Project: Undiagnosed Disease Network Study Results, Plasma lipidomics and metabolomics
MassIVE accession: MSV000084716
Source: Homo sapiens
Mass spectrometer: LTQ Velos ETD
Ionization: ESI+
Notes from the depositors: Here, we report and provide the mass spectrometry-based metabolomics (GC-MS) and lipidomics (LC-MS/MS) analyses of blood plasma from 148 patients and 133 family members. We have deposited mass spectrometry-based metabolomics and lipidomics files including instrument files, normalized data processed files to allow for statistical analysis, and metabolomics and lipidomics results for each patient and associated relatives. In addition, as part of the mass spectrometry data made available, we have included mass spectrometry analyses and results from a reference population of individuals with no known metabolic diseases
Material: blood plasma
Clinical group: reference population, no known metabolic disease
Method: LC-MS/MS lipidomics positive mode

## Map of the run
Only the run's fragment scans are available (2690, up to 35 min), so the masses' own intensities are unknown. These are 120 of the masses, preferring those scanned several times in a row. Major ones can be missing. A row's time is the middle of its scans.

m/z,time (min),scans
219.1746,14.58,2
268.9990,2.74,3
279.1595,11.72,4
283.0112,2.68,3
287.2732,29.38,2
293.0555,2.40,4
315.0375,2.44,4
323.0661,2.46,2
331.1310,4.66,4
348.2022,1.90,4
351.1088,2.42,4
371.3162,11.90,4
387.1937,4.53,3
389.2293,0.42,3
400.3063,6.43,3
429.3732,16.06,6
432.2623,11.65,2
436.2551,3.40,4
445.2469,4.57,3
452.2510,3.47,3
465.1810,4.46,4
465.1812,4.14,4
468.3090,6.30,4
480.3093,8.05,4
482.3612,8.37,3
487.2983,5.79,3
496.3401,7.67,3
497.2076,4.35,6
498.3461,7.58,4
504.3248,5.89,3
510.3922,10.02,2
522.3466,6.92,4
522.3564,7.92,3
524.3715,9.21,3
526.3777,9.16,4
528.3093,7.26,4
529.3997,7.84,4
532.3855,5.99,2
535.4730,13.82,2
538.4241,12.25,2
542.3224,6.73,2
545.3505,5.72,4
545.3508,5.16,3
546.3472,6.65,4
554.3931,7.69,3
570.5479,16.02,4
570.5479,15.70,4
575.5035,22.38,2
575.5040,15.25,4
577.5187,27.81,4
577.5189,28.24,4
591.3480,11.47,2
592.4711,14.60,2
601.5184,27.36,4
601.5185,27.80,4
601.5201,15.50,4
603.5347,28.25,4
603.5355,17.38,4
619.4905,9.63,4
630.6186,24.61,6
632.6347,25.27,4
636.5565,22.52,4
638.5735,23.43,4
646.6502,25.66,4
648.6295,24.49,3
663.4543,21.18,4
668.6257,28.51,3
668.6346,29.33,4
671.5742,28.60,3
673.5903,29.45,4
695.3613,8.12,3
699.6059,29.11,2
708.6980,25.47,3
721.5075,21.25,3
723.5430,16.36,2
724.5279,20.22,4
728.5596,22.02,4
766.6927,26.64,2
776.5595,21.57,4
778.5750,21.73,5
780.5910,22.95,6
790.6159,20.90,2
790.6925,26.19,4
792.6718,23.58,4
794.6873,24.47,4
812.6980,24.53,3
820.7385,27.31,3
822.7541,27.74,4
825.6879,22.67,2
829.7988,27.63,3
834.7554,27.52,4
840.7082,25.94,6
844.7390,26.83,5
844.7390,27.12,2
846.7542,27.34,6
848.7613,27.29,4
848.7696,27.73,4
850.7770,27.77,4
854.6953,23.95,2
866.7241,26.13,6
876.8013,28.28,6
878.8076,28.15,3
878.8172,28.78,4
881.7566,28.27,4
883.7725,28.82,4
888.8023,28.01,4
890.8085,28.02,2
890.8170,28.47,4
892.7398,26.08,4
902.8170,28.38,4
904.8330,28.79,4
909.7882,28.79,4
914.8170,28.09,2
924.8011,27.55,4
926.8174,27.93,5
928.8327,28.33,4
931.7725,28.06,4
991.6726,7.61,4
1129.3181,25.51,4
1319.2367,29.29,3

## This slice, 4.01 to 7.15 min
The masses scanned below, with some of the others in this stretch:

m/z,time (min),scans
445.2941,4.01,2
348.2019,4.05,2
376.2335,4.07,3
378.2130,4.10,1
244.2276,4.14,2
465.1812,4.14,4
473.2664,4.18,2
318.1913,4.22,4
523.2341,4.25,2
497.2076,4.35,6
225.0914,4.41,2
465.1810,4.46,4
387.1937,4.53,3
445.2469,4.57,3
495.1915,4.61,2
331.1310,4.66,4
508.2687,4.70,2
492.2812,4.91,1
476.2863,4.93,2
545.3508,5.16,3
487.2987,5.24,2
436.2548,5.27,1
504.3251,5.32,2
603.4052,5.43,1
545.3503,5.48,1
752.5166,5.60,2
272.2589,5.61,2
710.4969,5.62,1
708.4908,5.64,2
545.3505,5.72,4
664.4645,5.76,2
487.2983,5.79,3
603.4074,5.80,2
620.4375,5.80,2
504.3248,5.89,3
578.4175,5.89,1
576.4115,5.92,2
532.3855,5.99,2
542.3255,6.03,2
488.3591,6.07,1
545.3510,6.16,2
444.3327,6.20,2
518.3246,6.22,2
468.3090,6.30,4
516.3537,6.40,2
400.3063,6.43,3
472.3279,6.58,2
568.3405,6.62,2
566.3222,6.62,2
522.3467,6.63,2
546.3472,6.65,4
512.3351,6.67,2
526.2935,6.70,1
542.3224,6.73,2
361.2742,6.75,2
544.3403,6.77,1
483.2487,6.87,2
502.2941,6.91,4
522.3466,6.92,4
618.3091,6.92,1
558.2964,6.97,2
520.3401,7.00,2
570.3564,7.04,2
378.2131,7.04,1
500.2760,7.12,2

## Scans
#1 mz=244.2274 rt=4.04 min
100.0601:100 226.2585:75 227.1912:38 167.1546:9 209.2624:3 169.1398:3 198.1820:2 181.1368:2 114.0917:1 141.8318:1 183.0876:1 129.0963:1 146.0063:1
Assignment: Ion formula probably C14H30NO2+. A better scan would help confirm this. Much of the strong signal is not assigned to this ion.

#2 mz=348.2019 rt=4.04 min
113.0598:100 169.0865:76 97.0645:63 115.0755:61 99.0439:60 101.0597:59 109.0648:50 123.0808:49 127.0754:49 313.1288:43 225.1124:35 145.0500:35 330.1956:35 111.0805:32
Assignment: Ion C16H30NO7+, likely [M+NH4]+ of C16H26O7; structure open. Estimated probability 0.78.

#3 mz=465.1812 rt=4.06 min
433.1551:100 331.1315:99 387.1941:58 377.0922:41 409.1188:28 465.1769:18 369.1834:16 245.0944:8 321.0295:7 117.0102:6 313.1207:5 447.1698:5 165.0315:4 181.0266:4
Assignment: Neutral losses: CH4O to 433.1551, C4H8 to 409.1188. Ranked ion formulas (unconfirmed): C20H35O8P2+ 0.52. Top candidate: [M+H]+ of C20H34O8P2.

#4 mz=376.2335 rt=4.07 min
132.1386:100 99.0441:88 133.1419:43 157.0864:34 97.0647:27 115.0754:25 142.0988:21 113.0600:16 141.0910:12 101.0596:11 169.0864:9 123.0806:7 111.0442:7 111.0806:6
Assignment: By mass alone: 157.0864 C8H13O3+, 132.1386 C7H18NO+, 115.0754 C6H11O2+, 113.0600 C6H9O2+, 99.0441 C5H7O2+.

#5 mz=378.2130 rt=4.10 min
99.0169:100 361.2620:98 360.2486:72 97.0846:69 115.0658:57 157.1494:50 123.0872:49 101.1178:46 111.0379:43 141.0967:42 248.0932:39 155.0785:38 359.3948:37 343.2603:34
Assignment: Ion formula probably C17H32NO8+. A better scan would help confirm this. Much of the strong signal is not assigned to this ion.

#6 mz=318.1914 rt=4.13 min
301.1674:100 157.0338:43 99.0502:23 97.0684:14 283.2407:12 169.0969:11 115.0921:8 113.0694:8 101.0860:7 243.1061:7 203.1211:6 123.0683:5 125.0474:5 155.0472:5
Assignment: The ion is C15H28NO6+. A better scan would help confirm this. Much of the strong signal is not assigned to this ion.

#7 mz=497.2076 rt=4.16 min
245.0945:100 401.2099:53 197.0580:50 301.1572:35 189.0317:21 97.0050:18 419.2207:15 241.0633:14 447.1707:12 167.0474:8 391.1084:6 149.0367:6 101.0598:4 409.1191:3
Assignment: Ion formula probably C21H39O9P2+. Estimated probability 0.51.

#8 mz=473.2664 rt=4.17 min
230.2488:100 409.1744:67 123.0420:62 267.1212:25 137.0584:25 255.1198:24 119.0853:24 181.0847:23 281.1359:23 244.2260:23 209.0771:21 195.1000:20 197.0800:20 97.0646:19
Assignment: By mass alone: 119.0853 C9H11+.

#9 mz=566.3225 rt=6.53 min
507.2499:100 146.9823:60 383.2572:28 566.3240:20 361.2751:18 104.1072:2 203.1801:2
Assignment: Neutral losses: C3H9N to 507.2499. Likely the lipid LPC 20:4 (C28H50NO7P, [M+Na]+). Estimated probability 0.89.

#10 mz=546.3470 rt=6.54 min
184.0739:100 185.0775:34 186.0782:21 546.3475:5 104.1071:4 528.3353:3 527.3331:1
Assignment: Ion formula probably C28H51NO7P+. What was isolated is the M+2 isotope of that ion. Estimated probability 0.54.

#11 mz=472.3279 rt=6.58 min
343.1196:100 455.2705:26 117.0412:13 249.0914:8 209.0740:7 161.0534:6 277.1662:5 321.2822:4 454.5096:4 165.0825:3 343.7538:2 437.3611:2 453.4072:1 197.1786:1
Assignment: The ion is C25H46NO7+. A better scan would help confirm this. Much of the strong signal is not assigned to this ion.

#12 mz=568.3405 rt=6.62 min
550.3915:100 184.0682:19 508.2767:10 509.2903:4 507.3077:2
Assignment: The ion is C30H51NO7P+. A better scan would help confirm this. Much of the strong signal is not assigned to this ion.

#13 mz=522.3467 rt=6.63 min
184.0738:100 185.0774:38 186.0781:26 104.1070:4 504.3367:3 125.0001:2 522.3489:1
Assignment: Tentatively the lipid LPC 18:2 (C26H50NO7P, [M+H]+). What was isolated is the M+2 isotope of that ion. Estimated probability 0.58.

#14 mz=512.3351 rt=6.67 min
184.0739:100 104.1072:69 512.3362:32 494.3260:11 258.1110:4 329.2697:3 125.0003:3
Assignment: Neutral losses: H2O to 494.3260. Tentatively the lipid LPC 16:0;O (C24H50NO8P, [M+H]+). Estimated probability 0.97.

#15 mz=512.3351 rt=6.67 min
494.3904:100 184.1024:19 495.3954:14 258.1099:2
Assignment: The ion is C24H51NO8P+. A better scan would help confirm this. Much of the strong signal is not assigned to this ion.

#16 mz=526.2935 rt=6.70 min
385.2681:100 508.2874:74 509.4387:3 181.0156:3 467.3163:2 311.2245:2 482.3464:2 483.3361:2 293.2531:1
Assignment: Ion formula probably C30H36N7O2+. A better scan would help confirm this.

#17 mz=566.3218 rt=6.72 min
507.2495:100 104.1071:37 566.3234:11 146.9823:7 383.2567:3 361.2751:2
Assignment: Neutral losses: C3H9N to 507.2495. Likely the lipid LPC 20:4 (C28H50NO7P, [M+Na]+). Estimated probability 0.89.

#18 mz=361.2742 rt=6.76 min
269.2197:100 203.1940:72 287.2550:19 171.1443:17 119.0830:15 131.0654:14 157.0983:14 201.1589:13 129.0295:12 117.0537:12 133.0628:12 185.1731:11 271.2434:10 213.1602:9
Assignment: Ion formula probably C23H37O3+. Much of the strong signal is not assigned to this ion.

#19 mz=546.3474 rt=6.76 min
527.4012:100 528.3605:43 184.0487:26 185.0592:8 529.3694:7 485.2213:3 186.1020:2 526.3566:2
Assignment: Ion formula probably C28H51NO7P+. What was isolated is the M+2 isotope of that ion.

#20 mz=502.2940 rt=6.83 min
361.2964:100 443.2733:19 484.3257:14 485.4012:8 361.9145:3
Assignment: Ion formula probably C25H45NO7P+.

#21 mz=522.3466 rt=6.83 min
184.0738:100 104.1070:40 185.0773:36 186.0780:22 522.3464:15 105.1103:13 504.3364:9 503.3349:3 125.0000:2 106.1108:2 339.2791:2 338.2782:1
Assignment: Likely the lipid LPC 18:2 (C26H50NO7P, [M+H]+). What was isolated is the M+2 isotope of that ion. Estimated probability 0.75.

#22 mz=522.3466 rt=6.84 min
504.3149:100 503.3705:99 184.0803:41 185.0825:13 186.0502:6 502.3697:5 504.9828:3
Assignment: The ion is C26H51NO7P+. What was isolated is the M+2 isotope of that ion.

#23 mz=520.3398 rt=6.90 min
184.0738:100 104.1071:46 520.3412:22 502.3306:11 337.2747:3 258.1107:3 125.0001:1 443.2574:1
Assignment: Lipid: LPC 18:2 (C26H50NO7P, [M+H]+). The chain is known only by its carbons and double bonds.

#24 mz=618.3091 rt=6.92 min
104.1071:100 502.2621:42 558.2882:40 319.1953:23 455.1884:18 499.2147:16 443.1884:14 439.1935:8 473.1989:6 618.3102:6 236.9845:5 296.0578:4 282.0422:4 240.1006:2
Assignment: Neutral losses: C2H4O2 to 558.2882. By mass alone: 104.1071 C5H14NO+. Commonly read as 104.1071 (choline), though other structures fit.

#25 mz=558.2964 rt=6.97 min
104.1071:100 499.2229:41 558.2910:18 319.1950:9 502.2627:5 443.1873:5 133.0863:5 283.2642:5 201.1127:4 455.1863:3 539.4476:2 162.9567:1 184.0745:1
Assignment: Elutes with scan 23, and the two masses fit one molecule, C26H50NO7P, as [M+H]+ there and [M+K]+ here. Neutral losses: C3H9N to 499.2229. Tentatively the lipid LPC 18:2 (C26H50NO7P, [M+K]+). Another ion of the same compound would help confirm this. Estimated probability 0.61.

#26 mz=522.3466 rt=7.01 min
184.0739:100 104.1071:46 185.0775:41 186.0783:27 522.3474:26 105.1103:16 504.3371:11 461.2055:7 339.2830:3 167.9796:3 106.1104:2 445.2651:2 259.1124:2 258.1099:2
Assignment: Neutral losses: H2O to 504.3371. By mass alone: 104.1071 C5H14NO+. Commonly read as 104.1071 (choline), though other structures fit.

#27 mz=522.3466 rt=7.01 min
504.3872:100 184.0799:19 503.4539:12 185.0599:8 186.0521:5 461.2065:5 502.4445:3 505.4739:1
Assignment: Ion formula probably C26H51NO7P+. What was isolated is the M+2 isotope of that ion.

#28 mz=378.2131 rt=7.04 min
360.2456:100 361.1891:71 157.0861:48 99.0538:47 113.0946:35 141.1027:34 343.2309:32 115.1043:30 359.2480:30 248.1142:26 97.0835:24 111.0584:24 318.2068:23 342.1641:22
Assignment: Ion formula probably C17H32NO8+. A better scan would help confirm this.

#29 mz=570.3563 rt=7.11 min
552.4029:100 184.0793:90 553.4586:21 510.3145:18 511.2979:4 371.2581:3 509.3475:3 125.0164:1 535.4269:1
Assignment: Ion formula probably C30H53NO7P+. A better scan would help confirm this. Much of the strong signal is not assigned to this ion.

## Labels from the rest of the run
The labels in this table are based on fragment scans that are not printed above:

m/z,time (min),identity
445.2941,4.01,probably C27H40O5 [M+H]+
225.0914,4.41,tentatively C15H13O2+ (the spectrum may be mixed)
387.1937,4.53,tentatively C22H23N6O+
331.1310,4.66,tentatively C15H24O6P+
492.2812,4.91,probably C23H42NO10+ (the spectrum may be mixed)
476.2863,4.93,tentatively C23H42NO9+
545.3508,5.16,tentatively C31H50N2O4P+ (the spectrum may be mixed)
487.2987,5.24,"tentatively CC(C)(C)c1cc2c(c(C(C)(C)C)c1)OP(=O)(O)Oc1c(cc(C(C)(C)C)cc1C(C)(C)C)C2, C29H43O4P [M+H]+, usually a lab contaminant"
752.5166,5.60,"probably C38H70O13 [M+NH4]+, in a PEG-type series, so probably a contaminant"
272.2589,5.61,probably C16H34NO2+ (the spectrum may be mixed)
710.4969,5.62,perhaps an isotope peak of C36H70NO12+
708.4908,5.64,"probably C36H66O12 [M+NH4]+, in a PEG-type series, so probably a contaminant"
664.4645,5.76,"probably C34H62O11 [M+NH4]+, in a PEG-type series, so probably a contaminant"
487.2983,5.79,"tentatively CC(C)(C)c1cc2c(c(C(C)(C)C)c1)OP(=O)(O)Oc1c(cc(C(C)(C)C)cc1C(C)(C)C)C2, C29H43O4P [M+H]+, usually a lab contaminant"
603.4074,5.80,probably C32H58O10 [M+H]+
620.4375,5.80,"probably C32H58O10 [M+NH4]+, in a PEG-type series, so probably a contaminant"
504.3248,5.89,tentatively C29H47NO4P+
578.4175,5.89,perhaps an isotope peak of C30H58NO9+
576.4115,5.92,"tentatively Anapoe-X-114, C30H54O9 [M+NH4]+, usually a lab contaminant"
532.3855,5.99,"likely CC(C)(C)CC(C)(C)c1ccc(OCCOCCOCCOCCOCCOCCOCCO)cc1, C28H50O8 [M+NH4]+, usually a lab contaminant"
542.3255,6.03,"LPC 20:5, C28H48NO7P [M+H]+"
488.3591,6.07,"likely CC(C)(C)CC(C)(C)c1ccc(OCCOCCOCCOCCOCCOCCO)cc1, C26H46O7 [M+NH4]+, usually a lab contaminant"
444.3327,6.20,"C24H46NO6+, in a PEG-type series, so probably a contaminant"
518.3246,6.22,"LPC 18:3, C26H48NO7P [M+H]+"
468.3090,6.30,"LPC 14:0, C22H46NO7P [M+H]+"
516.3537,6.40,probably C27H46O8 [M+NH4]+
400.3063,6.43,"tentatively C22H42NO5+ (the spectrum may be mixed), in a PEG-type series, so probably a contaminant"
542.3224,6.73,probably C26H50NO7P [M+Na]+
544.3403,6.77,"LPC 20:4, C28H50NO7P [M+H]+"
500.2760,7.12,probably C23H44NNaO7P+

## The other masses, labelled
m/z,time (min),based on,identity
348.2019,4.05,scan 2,probably C16H26O7 [M+NH4]+
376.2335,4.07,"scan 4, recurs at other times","unknown (perhaps background, or a peak's tail)"
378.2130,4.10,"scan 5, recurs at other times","tentatively C17H32NO8+ (the spectrum may be mixed) (perhaps background, or a peak's tail)"
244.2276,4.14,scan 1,tentatively C14H30NO2+ (the spectrum may be mixed)
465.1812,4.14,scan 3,unknown
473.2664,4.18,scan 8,unknown
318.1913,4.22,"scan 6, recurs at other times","probably C15H28NO6+ (the spectrum may be mixed) (perhaps background, or a peak's tail)"
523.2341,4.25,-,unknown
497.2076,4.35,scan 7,tentatively C21H39O9P2+
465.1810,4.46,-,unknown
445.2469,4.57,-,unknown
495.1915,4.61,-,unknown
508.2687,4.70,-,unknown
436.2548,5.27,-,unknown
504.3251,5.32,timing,"probably [M+NH4]+ of the molecule that gives 487.2987 (C29H43O4P), usually a lab contaminant"
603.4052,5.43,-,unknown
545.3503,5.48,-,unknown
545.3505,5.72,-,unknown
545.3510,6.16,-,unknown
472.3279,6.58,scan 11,probably C25H46NO7+ (the spectrum may be mixed)
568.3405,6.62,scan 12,probably C30H51NO7P+ (the spectrum may be mixed)
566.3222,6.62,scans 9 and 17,"likely LPC 20:4, C28H50NO7P [M+Na]+"
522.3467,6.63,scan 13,perhaps an isotope peak of C26H51NO7P+
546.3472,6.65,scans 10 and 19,perhaps an isotope peak of C28H51NO7P+
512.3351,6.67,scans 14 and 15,"tentatively LPC 16:0;O, C24H50NO8P [M+H]+"
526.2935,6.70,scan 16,tentatively C30H36N7O2+
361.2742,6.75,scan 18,tentatively C23H37O3+ (the spectrum may be mixed)
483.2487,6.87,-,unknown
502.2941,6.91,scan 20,tentatively C25H45NO7P+
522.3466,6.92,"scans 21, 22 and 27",perhaps an isotope peak of C26H51NO7P+
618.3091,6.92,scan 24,unknown
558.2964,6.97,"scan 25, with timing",probably [M+K]+ of the molecule that gives 520.3401 (LPC 18:2)
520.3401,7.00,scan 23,"LPC 18:2, C26H50NO7P [M+H]+"
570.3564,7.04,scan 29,tentatively C30H53NO7P+ (the spectrum may be mixed)
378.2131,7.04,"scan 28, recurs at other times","tentatively C17H32NO8+ (perhaps background, or a peak's tail)"

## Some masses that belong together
- At 5.24 min, 2 masses probably come from one molecule, tentatively CC(C)(C)c1cc2c(c(C(C)(C)C)c1)OP(=O)(O)Oc1c(cc(C(C)(C)C)cc1C(C)(C)C)C2 (C29H43O4P), usually a lab contaminant: 487.2987 [M+H]+ and 504.3251 [M+NH4]+.
- At 7.00 min, 2 masses probably come from one molecule, LPC 18:2 (C26H50NO7P): 520.3401 [M+H]+ and 558.2964 [M+K]+.